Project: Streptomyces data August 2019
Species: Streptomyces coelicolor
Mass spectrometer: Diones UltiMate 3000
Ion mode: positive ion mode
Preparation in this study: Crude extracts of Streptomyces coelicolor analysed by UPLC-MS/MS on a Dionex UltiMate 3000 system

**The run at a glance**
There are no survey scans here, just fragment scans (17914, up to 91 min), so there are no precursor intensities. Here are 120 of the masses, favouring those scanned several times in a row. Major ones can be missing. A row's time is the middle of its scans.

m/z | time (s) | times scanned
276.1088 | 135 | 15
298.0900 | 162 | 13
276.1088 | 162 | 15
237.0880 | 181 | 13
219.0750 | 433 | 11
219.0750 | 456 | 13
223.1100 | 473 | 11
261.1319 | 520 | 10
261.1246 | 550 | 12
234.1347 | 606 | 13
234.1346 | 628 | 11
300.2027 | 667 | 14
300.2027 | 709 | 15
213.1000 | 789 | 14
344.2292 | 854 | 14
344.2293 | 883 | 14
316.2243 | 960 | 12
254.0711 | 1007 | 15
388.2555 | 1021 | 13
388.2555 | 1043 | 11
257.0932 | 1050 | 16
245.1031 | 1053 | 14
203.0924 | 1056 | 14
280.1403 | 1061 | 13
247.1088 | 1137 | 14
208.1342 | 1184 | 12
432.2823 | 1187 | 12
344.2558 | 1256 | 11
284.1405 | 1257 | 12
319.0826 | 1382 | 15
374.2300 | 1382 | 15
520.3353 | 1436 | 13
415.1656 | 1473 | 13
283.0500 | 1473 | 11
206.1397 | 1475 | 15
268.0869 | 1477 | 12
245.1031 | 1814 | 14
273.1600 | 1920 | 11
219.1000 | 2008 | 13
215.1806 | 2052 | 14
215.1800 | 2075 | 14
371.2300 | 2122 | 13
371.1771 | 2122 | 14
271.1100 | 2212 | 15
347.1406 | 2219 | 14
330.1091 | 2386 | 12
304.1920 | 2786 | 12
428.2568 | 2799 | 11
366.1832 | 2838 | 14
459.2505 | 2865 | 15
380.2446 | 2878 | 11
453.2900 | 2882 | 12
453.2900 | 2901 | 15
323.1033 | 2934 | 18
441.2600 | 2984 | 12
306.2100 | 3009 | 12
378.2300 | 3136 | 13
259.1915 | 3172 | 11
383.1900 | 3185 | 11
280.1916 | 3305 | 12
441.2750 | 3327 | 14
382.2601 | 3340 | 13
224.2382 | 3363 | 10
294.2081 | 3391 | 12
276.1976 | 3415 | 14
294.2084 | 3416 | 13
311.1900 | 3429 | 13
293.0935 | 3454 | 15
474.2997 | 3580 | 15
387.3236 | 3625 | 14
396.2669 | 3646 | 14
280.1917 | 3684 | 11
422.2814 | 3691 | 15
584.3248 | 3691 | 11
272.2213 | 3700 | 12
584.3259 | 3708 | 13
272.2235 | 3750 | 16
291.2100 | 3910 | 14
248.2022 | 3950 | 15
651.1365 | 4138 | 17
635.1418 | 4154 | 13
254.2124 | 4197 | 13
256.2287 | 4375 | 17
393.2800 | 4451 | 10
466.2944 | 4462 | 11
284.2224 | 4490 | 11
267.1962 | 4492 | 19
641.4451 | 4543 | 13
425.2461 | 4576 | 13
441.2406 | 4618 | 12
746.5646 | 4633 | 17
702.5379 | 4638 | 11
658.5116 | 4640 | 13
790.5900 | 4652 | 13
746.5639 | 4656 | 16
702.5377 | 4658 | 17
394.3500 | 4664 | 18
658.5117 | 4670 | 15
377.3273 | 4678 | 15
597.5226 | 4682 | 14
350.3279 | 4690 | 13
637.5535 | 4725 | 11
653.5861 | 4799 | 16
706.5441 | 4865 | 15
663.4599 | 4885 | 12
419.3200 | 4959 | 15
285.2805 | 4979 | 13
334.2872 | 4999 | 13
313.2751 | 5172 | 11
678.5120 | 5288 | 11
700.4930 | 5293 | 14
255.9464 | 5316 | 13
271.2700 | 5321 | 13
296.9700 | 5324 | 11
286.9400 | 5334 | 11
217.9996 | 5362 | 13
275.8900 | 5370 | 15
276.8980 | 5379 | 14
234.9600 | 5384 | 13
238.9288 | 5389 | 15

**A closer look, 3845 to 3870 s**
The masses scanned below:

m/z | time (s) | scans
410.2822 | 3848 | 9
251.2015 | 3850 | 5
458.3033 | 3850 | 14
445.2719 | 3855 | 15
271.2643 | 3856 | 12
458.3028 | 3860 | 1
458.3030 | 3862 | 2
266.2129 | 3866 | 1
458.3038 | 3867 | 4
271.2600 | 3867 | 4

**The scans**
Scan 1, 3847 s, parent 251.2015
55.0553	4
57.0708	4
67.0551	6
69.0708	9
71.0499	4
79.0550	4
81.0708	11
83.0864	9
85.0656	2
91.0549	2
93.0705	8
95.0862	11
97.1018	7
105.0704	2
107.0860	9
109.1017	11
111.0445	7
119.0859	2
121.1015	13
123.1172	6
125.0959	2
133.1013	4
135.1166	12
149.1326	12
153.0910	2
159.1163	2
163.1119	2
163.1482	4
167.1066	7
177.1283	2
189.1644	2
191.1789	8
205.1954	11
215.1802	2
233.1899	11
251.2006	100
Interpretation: Ion C16H27O2+, likely [M+H]+ of C16H26O2; structure open.
Fragment ions: 55.0553: C4H7+; 57.0708: C4H9+; 67.0551: C5H7+; 69.0708: C5H9+; 71.0499: C4H7O+; 79.0550: C6H7+; 81.0708: C6H9+; 83.0864: C6H11+; 85.0656: C5H9O+; 91.0549: C7H7+; 93.0705: C7H9+; 95.0862: C7H11+; 97.1018: C7H13+; 105.0704: C8H9+; 107.0860: C8H11+; 109.1017: C8H13+; 111.0445: C6H7O2+; 119.0859: C9H11+; 121.1015: C9H13+; 123.1172: C9H15+; 125.0959: C8H13O+; 133.1013: C10H13+; 149.1326: C11H17+; 153.0910: C9H13O2+ (C7H14 lost); 163.1119: C11H15O+ (C5H12O lost); 163.1482: C12H19+ (C4H8O2 lost); 177.1283: C12H17O+ (C4H10O lost); 189.1644: C14H21+ (C2H6O2 lost); 205.1954: C15H25+ (CH2O2 lost); 215.1802: C16H23+ (2 H2O lost); 251.2006: C16H27O2+ (precursor)
Possible structures for C16H26O2 [M+H]+ (probability): Sclareolide, CC1(C)CCCC2(C)C1CCC1(C)OC(=O)CC12 (0.11); something else (0.89)

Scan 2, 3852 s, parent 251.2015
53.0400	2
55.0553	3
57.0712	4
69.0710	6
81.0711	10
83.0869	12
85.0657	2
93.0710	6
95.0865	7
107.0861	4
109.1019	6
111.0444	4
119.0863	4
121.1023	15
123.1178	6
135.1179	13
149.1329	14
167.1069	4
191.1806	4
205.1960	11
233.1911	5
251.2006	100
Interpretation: Ion C16H27O2+, likely [M+H]+ of C16H26O2; structure open.
Fragment ions: 55.0553: C4H7+; 57.0712: C4H9+; 69.0710: C5H9+; 81.0711: C6H9+; 83.0869: C6H11+; 85.0657: C5H9O+; 93.0710: C7H9+; 95.0865: C7H11+; 107.0861: C8H11+; 109.1019: C8H13+; 111.0444: C6H7O2+; 119.0863: C9H11+; 121.1023: C9H13+; 123.1178: C9H15+; 135.1179: C10H15+; 149.1329: C11H17+; 167.1069: C10H15O2+ (C6H12 lost); 191.1806: C14H23+ (C2H4O2 lost); 205.1960: C15H25+ (CH2O2 lost); 233.1911: C16H25O+ (H2O lost); 251.2006: C16H27O2+ (precursor)
Possible structures for C16H26O2 [M+H]+ (probability): Sclareolide, CC1(C)CCCC2(C)C1CCC1(C)OC(=O)CC12 (0.11); something else (0.89)

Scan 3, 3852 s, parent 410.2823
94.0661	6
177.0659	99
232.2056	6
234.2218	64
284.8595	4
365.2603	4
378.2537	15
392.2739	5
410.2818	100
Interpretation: Best ion formula, uncertain: C25H36N3O2+.

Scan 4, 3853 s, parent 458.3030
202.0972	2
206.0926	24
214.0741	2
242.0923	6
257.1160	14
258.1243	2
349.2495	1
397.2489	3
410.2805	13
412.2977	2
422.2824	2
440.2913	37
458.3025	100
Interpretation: Composition C26H40N3O4+; not identified further.

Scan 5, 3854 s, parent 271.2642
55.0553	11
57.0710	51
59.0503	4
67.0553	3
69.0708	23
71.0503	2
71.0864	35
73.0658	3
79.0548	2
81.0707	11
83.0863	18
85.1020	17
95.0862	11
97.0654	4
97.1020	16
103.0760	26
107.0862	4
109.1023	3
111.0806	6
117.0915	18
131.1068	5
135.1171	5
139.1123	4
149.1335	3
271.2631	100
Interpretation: Small ions: 117.0915 C6H13O2+, 103.0760 C5H11O2+, 97.1020 C7H13+, 85.1020 C6H13+, 83.0863 C6H11+, 71.0864 C5H11+, 69.0708 C5H9+. No confident formula. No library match.

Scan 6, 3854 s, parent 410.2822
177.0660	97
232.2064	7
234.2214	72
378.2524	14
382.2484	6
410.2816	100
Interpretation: Best ion formula, uncertain: C25H36N3O2+.
Fragment ions: 177.0660: C9H9N2O2+; 232.2064: C16H26N+; 410.2816: C25H36N3O2+ (precursor)

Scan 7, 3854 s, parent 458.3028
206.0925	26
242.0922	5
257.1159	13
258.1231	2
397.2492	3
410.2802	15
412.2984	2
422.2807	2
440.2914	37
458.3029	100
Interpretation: Composition C26H40N3O4+; not identified further.

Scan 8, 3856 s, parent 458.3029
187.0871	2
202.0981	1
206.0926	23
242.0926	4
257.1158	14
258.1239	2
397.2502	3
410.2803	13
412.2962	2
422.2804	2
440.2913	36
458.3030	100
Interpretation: Composition C26H40N3O4+; not identified further.

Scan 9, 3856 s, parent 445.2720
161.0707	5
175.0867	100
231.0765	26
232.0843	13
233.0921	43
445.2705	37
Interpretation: Formula candidates: C21H43NaO6P+, score 0.14. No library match.

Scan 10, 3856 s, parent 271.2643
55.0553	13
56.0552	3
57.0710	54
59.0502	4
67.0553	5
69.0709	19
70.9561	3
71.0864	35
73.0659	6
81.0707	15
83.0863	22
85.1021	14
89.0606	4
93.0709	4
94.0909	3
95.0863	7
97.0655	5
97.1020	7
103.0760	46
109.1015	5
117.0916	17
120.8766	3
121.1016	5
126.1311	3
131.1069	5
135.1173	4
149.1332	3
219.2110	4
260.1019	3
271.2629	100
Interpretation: Small ions: 117.0916 C6H13O2+, 103.0760 C5H11O2+, 97.1020 C7H13+, 89.0606 C4H9O2+, 85.1021 C6H13+, 83.0863 C6H11+, 71.0864 C5H11+. No confident formula. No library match.

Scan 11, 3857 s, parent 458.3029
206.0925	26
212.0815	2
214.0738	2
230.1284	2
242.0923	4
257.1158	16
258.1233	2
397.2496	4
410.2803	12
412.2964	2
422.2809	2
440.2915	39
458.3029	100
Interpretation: Formula candidates: C22H46NNaO5P+, score 0.13. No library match.

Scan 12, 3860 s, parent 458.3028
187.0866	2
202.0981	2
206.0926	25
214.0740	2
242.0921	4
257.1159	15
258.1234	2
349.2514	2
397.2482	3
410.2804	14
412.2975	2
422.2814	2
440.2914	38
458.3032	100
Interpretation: Composition C26H40N3O4+; not identified further.

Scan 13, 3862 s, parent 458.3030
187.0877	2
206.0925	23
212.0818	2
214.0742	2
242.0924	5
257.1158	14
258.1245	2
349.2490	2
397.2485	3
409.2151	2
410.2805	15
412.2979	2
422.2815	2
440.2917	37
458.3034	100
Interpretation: Formula candidates: C22H46NNaO5P+, score 0.15. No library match.

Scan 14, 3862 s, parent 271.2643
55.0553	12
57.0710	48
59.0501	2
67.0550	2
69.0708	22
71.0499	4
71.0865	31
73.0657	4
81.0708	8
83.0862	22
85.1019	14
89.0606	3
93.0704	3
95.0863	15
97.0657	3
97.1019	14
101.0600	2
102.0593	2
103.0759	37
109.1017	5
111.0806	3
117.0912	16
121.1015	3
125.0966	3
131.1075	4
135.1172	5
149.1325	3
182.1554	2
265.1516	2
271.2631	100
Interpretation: Small ions: 131.1075 C7H15O2+, 117.0912 C6H13O2+, 103.0759 C5H11O2+, 101.0600 C5H9O2+, 97.1019 C7H13+, 89.0606 C4H9O2+, 85.1019 C6H13+, 83.0862 C6H11+, 73.0657 C4H9O+, 71.0865 C5H11+, 71.0499 C4H7O+, 69.0708 C5H9+. No confident formula. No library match.

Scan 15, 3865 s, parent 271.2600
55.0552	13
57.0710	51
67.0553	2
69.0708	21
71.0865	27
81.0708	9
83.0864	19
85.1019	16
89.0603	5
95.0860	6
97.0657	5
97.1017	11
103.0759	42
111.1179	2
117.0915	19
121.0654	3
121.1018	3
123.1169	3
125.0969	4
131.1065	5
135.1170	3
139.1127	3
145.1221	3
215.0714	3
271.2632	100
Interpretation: Small ions: 69.0708 C5H9+. No confident formula. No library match.

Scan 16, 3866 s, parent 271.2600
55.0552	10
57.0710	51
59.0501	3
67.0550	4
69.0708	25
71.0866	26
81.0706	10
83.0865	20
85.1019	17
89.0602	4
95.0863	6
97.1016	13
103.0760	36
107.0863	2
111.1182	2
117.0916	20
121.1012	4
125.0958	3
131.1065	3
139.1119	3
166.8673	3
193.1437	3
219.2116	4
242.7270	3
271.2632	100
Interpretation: Small ions: 69.0708 C5H9+, 67.0550 C5H7+. No confident formula. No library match.

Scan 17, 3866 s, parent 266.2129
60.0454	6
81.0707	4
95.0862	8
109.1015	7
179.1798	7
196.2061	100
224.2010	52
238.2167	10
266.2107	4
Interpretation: Composition C16H28NO2+; not identified further.

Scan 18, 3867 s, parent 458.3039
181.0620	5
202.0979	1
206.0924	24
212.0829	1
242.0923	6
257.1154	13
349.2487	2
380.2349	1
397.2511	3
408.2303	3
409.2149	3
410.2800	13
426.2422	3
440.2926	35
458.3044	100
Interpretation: Best ion formula, uncertain: C26H40N3O4+. This spectrum alone may not be enough to confirm it.

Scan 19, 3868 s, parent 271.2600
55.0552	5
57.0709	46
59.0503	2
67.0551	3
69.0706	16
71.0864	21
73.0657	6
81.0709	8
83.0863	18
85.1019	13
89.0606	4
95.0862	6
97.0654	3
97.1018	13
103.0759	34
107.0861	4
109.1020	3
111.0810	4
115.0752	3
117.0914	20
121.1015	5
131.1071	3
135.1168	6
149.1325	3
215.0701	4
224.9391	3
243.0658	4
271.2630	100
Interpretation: Small ions: 71.0864 C5H11+, 69.0706 C5H9+, 67.0551 C5H7+. No confident formula. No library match.

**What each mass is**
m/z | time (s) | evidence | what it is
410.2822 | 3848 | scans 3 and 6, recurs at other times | tentatively C25H36N3O2+ (perhaps background, or a peak's tail)
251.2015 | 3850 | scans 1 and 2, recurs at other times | probably C16H26O2 [M+H]+ (perhaps background, or a peak's tail)
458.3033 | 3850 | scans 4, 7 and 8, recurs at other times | probably C26H40N3O4+ (perhaps background, or a peak's tail)
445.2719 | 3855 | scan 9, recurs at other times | unknown (perhaps background, or a peak's tail)
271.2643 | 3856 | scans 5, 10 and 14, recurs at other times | unknown (perhaps background, or a peak's tail)
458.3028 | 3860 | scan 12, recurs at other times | probably C26H40N3O4+ (perhaps background, or a peak's tail)
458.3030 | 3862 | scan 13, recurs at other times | unknown (perhaps background, or a peak's tail)
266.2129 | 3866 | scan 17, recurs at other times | probably C16H28NO2+ (perhaps background, or a peak's tail)
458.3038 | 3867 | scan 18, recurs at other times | tentatively C26H40N3O4+ (perhaps background, or a peak's tail)
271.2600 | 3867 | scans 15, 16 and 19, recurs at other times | unknown (perhaps background, or a peak's tail)